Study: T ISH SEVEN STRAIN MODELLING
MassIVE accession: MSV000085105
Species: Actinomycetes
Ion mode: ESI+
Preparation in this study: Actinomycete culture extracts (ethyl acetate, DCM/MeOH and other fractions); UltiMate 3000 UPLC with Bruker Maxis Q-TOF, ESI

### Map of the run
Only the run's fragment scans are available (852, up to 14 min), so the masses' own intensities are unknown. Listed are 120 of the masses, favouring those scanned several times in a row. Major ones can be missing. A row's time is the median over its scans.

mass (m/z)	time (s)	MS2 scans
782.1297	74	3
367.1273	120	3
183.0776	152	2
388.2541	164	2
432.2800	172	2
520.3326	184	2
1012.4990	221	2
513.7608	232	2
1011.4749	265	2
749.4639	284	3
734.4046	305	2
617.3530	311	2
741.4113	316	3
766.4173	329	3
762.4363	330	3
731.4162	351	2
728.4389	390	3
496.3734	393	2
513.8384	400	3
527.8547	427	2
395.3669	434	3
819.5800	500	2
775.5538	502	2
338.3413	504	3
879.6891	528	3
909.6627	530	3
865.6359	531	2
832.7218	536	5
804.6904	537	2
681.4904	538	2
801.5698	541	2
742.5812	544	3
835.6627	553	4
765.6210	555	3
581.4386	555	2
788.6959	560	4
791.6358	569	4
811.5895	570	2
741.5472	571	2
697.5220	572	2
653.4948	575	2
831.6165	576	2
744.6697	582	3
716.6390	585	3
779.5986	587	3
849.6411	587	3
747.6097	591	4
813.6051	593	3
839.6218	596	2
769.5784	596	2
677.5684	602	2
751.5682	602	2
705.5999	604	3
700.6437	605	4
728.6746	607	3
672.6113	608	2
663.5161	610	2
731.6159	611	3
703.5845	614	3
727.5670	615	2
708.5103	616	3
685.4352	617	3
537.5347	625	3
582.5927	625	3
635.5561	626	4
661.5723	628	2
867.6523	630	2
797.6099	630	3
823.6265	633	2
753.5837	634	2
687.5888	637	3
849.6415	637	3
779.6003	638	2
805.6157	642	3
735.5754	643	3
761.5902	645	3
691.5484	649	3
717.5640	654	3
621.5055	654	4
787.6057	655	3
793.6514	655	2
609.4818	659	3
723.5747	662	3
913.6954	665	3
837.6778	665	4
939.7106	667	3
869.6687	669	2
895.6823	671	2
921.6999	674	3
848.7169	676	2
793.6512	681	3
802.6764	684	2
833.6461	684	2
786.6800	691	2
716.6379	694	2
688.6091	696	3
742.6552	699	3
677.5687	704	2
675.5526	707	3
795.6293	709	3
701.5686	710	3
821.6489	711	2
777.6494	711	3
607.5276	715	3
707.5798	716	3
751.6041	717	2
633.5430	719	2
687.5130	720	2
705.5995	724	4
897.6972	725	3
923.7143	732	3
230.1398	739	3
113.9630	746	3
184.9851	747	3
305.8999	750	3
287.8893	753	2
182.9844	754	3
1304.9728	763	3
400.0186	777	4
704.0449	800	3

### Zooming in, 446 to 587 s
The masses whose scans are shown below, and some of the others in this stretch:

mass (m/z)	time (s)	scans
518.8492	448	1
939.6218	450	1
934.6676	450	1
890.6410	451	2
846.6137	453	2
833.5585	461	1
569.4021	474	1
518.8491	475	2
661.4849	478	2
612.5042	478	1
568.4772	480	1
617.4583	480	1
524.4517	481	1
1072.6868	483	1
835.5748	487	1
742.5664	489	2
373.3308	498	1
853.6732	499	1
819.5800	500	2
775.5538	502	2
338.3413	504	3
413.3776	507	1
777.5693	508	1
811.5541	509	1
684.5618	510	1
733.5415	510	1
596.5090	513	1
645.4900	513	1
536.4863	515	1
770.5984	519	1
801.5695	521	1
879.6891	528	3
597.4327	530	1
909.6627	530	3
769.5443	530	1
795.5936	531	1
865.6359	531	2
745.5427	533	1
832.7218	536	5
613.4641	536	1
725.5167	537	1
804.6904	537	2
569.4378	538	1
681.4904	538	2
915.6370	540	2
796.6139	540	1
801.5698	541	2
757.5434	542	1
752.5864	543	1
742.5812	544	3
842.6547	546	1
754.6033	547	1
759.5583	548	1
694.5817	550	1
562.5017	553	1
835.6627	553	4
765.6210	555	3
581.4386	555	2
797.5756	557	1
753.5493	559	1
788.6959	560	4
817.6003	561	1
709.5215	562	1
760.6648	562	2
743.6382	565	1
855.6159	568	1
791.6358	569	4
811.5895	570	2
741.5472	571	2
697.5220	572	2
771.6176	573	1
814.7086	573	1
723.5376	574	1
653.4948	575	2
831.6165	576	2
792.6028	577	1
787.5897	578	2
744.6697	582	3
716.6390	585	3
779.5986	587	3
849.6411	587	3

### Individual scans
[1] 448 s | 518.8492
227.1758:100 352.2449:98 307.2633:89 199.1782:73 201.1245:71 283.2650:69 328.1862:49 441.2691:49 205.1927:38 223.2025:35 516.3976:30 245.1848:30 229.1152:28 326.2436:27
Unknown.

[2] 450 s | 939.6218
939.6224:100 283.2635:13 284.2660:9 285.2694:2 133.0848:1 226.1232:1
Tentatively CCCCCCCCCCCCCCCC(=O)OCCOCCOCCOCCOCCOCCOCCOCCOCCOCCOCCOCCOCCOCCOCCO or a related isomer (C46H92O17, [M+Na]+). Likely class: Fatty Acyls. This ion alone may not settle the call.
Peak assignments:
939.6224 precursor
283.2635 C18H35O2+
133.0848 C6H13O3+

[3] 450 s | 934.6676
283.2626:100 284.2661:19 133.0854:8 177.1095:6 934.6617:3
Comes out with scan 2, and the two masses fit one molecule, C46H92O17, as [M+Na]+ there and [M+NH4]+ here. Tentatively CCCCCCCCCCCCCCCC(=O)OCCOCCOCCOCCOCCOCCOCCOCCOCCOCCOCCOCCOCCOCCOCCO or a related isomer (C46H92O17, [M+NH4]+). Likely class: Fatty Acyls.
Peak assignments:
934.6617 precursor
283.2626 C18H35O2+
133.0854 C6H13O3+

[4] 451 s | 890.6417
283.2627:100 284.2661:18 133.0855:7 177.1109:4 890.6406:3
Likely CCCCCCCCCCCCCCCC(=O)OCCOCCOCCOCCOCCOCCOCCOCCOCCOCCOCCOCCOCCOCCO or a close isomer (C44H88O16, [M+NH4]+).
Peak assignments:
890.6406 precursor
283.2627 C18H35O2+
177.1109 C8H17O4+
133.0855 C6H13O3+

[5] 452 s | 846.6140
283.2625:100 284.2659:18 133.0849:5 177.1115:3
Likely CCCCCCCCCCCCCCCC(=O)OCCOCCOCCOCCOCCOCCOCCOCCOCCOCCOCCOCCOCCO or a close isomer (C42H84O15, [M+NH4]+). Likely class: Fatty Acyls.
Peak assignments:
283.2625 C18H35O2+
133.0849 C6H13O3+

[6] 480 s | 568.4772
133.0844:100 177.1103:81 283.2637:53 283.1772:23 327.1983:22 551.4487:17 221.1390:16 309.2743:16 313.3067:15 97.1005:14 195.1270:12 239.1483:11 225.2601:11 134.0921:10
Likely formula C30H62O8 ([M+NH4]+, ion C30H66NO8+).
Chance of each structure for C30H62O8 [M+NH4]+:
CCCCCCCCCCCCCCCCOCCOCCOCCOCCOCCOCCOCCO 48%
none of these 52%
Peak assignments:
551.4487 C30H63O8+ (NH3 lost)
327.1983 C14H31O8+
283.2637 C18H35O2+
239.1483 C10H23O6+
97.1005 C7H13+

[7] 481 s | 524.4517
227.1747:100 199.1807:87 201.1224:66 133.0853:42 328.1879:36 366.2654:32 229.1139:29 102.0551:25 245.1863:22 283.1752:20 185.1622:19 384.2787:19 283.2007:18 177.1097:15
By mass alone: 102.0551 C4H8NO2+.

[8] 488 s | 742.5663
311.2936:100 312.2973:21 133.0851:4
Tentatively CCCCCCCCCCCCCCCCCC(=O)OCCOCCOCCOCCOCCOCCOCCOCCOCCOCCO or a related isomer (C38H76O12, [M+NH4]+). Likely class: Fatty Acyls.
Peak assignments:
311.2936 C20H39O2+

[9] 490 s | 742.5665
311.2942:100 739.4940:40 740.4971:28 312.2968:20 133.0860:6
Tentatively CCCCCCCCCCCCCCCCCC(=O)OCCOCCOCCOCCOCCOCCOCCOCCOCCOCCO or a related isomer (C38H76O12, [M+NH4]+). Likely class: Fatty Acyls.
Peak assignments:
311.2942 C20H39O2+
133.0860 C6H13O3+

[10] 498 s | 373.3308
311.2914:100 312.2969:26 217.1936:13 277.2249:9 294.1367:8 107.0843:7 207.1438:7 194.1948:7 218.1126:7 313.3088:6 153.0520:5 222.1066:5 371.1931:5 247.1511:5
Best ion formula, uncertain: C22H45O4+. Likely class: Fatty Acyls.
Chance of each structure for C22H44O4 [M+H]+:
2-(2-hydroxyethoxy)ethyl octadecanoate, CCCCCCCCCCCCCCCCCC(=O)OCCOCCO 44%
2-(2-hydroxyethoxy)ethyl 16-methylheptadecanoate, CC(C)CCCCCCCCCCCCCCC(=O)OCCOCCO 14%
none of these 42%
Peak assignments:
313.3088 C20H41O2+ (C2H4O2 lost)
311.2914 C20H39O2+ (C2H6O2 lost)
107.0843 C8H11+

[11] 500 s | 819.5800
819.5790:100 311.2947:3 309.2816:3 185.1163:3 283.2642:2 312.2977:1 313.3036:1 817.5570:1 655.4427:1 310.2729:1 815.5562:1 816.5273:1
Best ion formula, uncertain: C44H83O13+.

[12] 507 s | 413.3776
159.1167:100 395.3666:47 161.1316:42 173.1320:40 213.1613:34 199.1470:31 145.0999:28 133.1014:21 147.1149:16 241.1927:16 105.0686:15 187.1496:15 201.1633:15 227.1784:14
Ion formula C29H49O+; adduct and structure open. Likely class: Steroids and steroid derivatives.
Peak assignments:
395.3666 C29H47+ (H2O lost)
241.1927 C18H25+
227.1784 C17H23+
201.1633 C15H21+
199.1470 C15H19+
173.1320 C13H17+
161.1316 C12H17+
159.1167 C12H15+
145.0999 C11H13+
133.1014 C10H13+
105.0686 C8H9+

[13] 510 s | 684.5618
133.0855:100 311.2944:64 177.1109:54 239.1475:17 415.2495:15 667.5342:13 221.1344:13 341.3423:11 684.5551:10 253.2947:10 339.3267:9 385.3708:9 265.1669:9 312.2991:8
Likely formula C36H74O10 ([M+NH4]+, ion C36H78NO10+). Likely class: Organooxygen compounds.
Chance of each structure for C36H74O10 [M+NH4]+:
CCCCCCCCCCCCCCCCCCOCCOCCOCCOCCOCCOCCOCCOCCOCCO 50%
none of these 50%
Peak assignments:
684.5551 precursor
667.5342 C36H75O10+ (NH3 lost)
415.2495 C18H39O10+
341.3423 C22H45O2+
339.3267 C22H43O2+
311.2944 C20H39O2+
239.1475 C10H23O6+

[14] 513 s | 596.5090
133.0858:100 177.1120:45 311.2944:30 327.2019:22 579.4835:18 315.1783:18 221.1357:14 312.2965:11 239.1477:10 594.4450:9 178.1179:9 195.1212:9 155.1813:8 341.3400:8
Likely formula C32H66O8 ([M+NH4]+, ion C32H70NO8+).
Chance of each structure for C32H66O8 [M+NH4]+:
CCCCCCCCCCCCCCCCCCOCCOCCOCCOCCOCCOCCOCCO 52%
none of these 48%
Peak assignments:
579.4835 C32H67O8+ (NH3 lost)
327.2019 C14H31O8+
311.2944 C20H39O2+
239.1477 C10H23O6+
195.1212 C8H19O5+

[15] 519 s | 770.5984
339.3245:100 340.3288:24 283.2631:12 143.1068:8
Likely formula C40H80O12 ([M+NH4]+, ion C40H84NO12+).
Chance of each structure for C40H80O12 [M+NH4]+:
CCCCCCCCCCCCCCCCCCCC(=O)OCCOCCOCCOCCOCCOCCOCCOCCOCCOCCO (in silico) 14%
CCCCCCCCC=CCCCCCCCCOCCOCCOCCOCCOCCOCCOCCOCCOCCOCCOCCO (in silico) 3%
none of these 83%
Peak assignments:
339.3245 C22H43O2+
283.2631 C18H35O2+
143.1068 C8H15O2+

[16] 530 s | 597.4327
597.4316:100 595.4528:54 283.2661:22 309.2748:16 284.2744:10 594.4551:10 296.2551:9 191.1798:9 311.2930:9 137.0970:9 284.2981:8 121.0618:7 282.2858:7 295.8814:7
By mass alone: 137.0970 C9H13O+.

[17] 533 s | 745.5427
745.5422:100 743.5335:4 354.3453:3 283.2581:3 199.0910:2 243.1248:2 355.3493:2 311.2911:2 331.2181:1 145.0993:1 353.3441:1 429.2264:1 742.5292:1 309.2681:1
No annotation.

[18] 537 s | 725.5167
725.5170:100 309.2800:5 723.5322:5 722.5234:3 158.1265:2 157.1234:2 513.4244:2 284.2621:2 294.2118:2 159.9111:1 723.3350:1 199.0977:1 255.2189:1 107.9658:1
Unknown.

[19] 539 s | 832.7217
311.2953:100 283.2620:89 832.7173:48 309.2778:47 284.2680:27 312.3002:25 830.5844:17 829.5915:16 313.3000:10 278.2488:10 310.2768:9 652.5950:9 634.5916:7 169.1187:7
Unknown.

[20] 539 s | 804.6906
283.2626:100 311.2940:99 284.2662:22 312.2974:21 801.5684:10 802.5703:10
Likely CCCCCCCCCCCCCCCCCC(=O)OCCOCCOCCOCCOCCOCCOC(=O)CCCCCCCCCCCCCCC or a close isomer (C46H90O9, [M+NH4]+).
Peak assignments:
311.2940 C20H39O2+
283.2626 C18H35O2+

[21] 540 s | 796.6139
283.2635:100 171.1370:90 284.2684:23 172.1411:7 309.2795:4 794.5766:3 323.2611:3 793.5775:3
Best ion formula, uncertain: C42H86NO12+.
Peak assignments:
283.2635 C18H35O2+
171.1370 C10H19O2+

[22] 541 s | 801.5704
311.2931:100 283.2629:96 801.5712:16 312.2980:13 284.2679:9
Best ion formula, uncertain: C42H82NaO12+. This ion alone may not settle the call.
Peak assignments:
311.2931 C20H39O2+
283.2629 C18H35O2+

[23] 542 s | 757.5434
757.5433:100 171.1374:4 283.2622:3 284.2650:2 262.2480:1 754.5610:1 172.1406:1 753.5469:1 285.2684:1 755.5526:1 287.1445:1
Ion formula C40H78NaO11+; adduct and structure open. This ion alone may not settle the call.

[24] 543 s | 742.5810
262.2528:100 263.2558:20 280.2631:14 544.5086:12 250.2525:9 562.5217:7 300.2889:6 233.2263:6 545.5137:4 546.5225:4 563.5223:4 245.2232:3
Likely formula C42H79NO9 ([M+H]+, ion C42H80NO9+). Likely class: Sphingolipids.
Peak assignments:
562.5217 C36H68NO3+
544.5086 C36H66NO2+
300.2889 C18H38NO2+
280.2631 C18H34NO+
262.2528 C18H32N+
250.2525 C17H32N+
233.2263 C17H29+

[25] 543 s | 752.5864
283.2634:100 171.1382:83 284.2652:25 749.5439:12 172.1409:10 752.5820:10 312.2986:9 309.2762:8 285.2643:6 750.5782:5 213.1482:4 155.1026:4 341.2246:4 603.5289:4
Tentatively CCCCCCCCCCCCCCCC(=O)OCCOCCOCCOCCOCCOCCOCCOCCOC(=O)CCCCCCC or a related isomer (C40H78O11, [M+NH4]+).
Peak assignments:
752.5820 precursor
309.2762 C20H37O2+
283.2634 C18H35O2+
213.1482 C12H21O3+
171.1382 C10H19O2+

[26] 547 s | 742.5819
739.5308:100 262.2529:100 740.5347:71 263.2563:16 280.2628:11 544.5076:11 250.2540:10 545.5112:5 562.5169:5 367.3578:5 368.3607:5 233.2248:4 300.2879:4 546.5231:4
Ion formula C42H80NO9+; adduct and structure open. Some main peaks are unassigned, so the spectrum may be mixed.

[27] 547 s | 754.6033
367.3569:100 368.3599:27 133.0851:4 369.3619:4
Likely formula C40H80O11 ([M+NH4]+, ion C40H84NO11+).
Chance of each structure for C40H80O11 [M+NH4]+:
CCCCCCCCCCCCCCCCCCCCCC(=O)OCCOCCOCCOCCOCCOCCOCCOCCOCCO (in silico) 20%
none of these 80%
Peak assignments:
367.3569 C24H47O2+

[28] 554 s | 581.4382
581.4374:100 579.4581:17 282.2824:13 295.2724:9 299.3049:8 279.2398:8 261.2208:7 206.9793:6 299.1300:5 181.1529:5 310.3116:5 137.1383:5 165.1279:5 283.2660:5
By mass alone: 165.1279 C11H17O+.

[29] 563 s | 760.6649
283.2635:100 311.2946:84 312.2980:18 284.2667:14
Likely CCCCCCCCCCCCCCCCCC(=O)OCCOCCOCCOCCOCCOC(=O)CCCCCCCCCCCCCCC or a close isomer (C44H86O8, [M+NH4]+). Likely class: Glycerolipids.
Peak assignments:
311.2946 C20H39O2+
283.2635 C18H35O2+

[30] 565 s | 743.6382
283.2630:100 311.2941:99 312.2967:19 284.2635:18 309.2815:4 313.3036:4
Appears at about the same time as scan 29, and the two masses fit one molecule, C44H86O8, as [M+NH4]+ there and [M+H]+ here. So this ion is probably C44H87O8+.
Chance of each structure for C44H86O8 [M+H]+:
CCCCCCCCCCCCCCCCCC(=O)OCCOCCOCCOCCOCCOC(=O)CCCCCCCCCCCCCCC 45%
none of these 55%
Peak assignments:
311.2941 C20H39O2+
283.2630 C18H35O2+

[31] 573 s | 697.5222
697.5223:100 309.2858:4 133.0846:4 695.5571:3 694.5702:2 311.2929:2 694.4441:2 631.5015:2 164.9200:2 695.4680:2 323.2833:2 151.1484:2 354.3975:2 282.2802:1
By mass alone: 151.1484 C11H19+.

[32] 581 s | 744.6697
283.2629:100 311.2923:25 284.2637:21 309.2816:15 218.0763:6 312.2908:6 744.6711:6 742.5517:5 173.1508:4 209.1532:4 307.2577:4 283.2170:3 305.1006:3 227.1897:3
Best ion formula, uncertain: C44H90NO7+.
Chance of each structure for C44H86O7 [M+NH4]+:
CCCCCCCCCCCCCCCCCC(=O)OCCOCCOCCOCCOC(=O)CCCCCCCCCCCCCCCCC 39%
CC(C)CCCCCCCCCCCCCCC(=O)OCCOCCOCCOCCOC(=O)CCCCCCCCCCCCCCC(C)C 10%
CCCCCCCCC=CCCCCCCCCOCCOCCOCCOCCOCCOC(=O)CCCCCCCCCCCCCCC (in silico) 3%
none of these 48%
Peak assignments:
744.6711 precursor
312.2908 C19H38NO2+
311.2923 C20H39O2+
283.2629 C18H35O2+

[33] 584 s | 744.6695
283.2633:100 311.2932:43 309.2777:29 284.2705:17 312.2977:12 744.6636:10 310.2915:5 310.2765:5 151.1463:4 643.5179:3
Best ion formula, uncertain: C44H90NO7+.
Chance of each structure for C44H86O7 [M+NH4]+:
CCCCCCCCCCCCCCCCCC(=O)OCCOCCOCCOCCOC(=O)CCCCCCCCCCCCCCCCC 39%
CC(C)CCCCCCCCCCCCCCC(=O)OCCOCCOCCOCCOC(=O)CCCCCCCCCCCCCCC(C)C 10%
CCCCCCCCC=CCCCCCCCCOCCOCCOCCOCCOCCOC(=O)CCCCCCCCCCCCCCC (in silico) 3%
none of these 48%
Peak assignments:
744.6636 precursor
311.2932 C20H39O2+
309.2777 C20H37O2+
283.2633 C18H35O2+

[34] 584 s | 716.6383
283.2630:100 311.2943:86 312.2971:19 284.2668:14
Likely CCCCCCCCCCCCCCCCCC(=O)OCCOCCOCCOCCOC(=O)CCCCCCCCCCCCCCC or a close isomer (C42H82O7, [M+NH4]+). Likely class: Glycerolipids.
Peak assignments:
311.2943 C20H39O2+
283.2630 C18H35O2+

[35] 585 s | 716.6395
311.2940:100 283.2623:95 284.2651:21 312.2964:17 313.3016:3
Likely CCCCCCCCCCCCCCCCCC(=O)OCCOCCOCCOCCOC(=O)CCCCCCCCCCCCCCC or a close isomer (C42H82O7, [M+NH4]+). Likely class: Glycerolipids.
Peak assignments:
311.2940 C20H39O2+
283.2623 C18H35O2+

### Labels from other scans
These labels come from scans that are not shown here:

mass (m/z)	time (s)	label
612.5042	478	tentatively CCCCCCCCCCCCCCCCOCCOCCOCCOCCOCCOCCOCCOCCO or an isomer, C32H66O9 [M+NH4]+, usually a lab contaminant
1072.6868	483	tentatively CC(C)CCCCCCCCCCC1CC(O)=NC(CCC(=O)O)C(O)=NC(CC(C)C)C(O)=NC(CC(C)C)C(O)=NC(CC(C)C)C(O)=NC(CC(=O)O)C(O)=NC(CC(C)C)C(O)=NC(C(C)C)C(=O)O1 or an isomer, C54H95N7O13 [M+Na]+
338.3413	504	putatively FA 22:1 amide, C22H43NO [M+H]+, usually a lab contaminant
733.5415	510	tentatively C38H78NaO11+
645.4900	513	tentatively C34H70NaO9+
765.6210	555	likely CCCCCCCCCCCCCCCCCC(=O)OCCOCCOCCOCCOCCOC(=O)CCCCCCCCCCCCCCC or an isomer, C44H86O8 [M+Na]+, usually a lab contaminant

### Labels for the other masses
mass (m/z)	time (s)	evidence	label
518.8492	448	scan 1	unknown
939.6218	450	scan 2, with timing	probably [M+Na]+ of the molecule that gives 934.6676 (C46H92O17), usually a lab contaminant
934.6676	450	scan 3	tentatively CCCCCCCCCCCCCCCC(=O)OCCOCCOCCOCCOCCOCCOCCOCCOCCOCCOCCOCCOCCOCCOCCO or an isomer, C46H92O17 [M+NH4]+, usually a lab contaminant
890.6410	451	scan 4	likely CCCCCCCCCCCCCCCC(=O)OCCOCCOCCOCCOCCOCCOCCOCCOCCOCCOCCOCCOCCOCCO or an isomer, C44H88O16 [M+NH4]+, usually a lab contaminant
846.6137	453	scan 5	likely CCCCCCCCCCCCCCCC(=O)OCCOCCOCCOCCOCCOCCOCCOCCOCCOCCOCCOCCOCCO or an isomer, C42H84O15 [M+NH4]+, usually a lab contaminant
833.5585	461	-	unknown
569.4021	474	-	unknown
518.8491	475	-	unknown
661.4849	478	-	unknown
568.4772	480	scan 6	probably C30H62O8 [M+NH4]+
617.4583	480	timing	probably [M+Na]+ of the molecule that gives 612.5042 (tentatively CCCCCCCCCCCCCCCCOCCOCCOCCOCCOCCOCCOCCOCCO or an isomer), usually a lab contaminant
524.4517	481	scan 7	unknown
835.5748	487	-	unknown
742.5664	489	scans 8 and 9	tentatively CCCCCCCCCCCCCCCCCC(=O)OCCOCCOCCOCCOCCOCCOCCOCCOCCOCCO or an isomer, C38H76O12 [M+NH4]+, usually a lab contaminant
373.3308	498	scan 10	tentatively C22H45O4+
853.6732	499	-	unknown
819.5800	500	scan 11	tentatively C44H83O13+
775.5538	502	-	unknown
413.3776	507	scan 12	C29H49O+
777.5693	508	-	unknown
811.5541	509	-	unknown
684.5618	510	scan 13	probably C36H74O10 [M+NH4]+
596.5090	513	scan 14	probably C32H66O8 [M+NH4]+
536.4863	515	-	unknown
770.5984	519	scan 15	probably C40H80O12 [M+NH4]+
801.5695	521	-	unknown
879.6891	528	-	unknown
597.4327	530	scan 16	unknown
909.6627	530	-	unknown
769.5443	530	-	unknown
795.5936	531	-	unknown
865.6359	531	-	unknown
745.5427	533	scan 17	unknown
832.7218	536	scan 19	unknown
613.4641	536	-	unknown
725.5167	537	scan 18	unknown
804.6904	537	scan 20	likely CCCCCCCCCCCCCCCCCC(=O)OCCOCCOCCOCCOCCOCCOC(=O)CCCCCCCCCCCCCCC or an isomer, C46H90O9 [M+NH4]+, usually a lab contaminant
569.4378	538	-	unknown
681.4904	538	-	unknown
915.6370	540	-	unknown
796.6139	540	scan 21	tentatively C42H86NO12+
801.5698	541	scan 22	tentatively C42H82NaO12+
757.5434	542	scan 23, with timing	probably [M+Na]+ of the molecule that gives 752.5864 (C40H78O11), usually a lab contaminant
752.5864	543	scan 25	tentatively CCCCCCCCCCCCCCCC(=O)OCCOCCOCCOCCOCCOCCOCCOCCOC(=O)CCCCCCC or an isomer, C40H78O11 [M+NH4]+, usually a lab contaminant
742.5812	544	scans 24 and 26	probably C42H79NO9 [M+H]+
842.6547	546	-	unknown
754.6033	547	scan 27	probably C40H80O11 [M+NH4]+
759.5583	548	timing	probably [M+Na]+ of the molecule that gives 754.6033 (C40H80O11)
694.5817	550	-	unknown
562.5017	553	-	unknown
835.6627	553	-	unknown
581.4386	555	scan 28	unknown
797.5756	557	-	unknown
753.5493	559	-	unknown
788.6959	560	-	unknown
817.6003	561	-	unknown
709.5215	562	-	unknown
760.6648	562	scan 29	likely CCCCCCCCCCCCCCCCCC(=O)OCCOCCOCCOCCOCCOC(=O)CCCCCCCCCCCCCCC or an isomer, C44H86O8 [M+NH4]+, usually a lab contaminant
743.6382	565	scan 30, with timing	probably [M+H]+ of the molecule that gives 760.6648 (C44H86O8), usually a lab contaminant
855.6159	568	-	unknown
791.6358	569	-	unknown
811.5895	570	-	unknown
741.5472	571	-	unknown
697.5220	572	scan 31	unknown
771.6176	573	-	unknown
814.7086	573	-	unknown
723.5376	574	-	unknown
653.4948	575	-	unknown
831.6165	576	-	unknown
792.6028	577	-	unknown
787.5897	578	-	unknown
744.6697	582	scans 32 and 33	tentatively C44H90NO7+
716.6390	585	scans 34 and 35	likely CCCCCCCCCCCCCCCCCC(=O)OCCOCCOCCOCCOC(=O)CCCCCCCCCCCCCCC or an isomer, C42H82O7 [M+NH4]+, usually a lab contaminant
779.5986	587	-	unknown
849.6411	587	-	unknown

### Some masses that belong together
- At 450 s, 2 masses probably come from one molecule, tentatively CCCCCCCCCCCCCCCC(=O)OCCOCCOCCOCCOCCOCCOCCOCCOCCOCCOCCOCCOCCOCCOCCO or an isomer (C46H92O17), usually a lab contaminant: 934.6676 [M+NH4]+ and 939.6218 [M+Na]+.
- At 478 s, 2 masses probably come from one molecule, tentatively CCCCCCCCCCCCCCCCOCCOCCOCCOCCOCCOCCOCCOCCO or an isomer (C32H66O9), usually a lab contaminant: 612.5042 [M+NH4]+ and 617.4583 [M+Na]+.
- At 543 s, 2 masses probably come from one molecule, tentatively CCCCCCCCCCCCCCCC(=O)OCCOCCOCCOCCOCCOCCOCCOCCOC(=O)CCCCCCC or an isomer (C40H78O11), usually a lab contaminant: 752.5864 [M+NH4]+ and 757.5434 [M+Na]+.
- At 547 s, 2 masses probably come from one molecule, C40H80O11: 754.6033 [M+NH4]+ and 759.5583 [M+Na]+.
- At 562 s, 2 masses probably come from one molecule, likely CCCCCCCCCCCCCCCCCC(=O)OCCOCCOCCOCCOCCOC(=O)CCCCCCCCCCCCCCC or an isomer (C44H86O8), usually a lab contaminant: 760.6648 [M+NH4]+ and 743.6382 [M+H]+.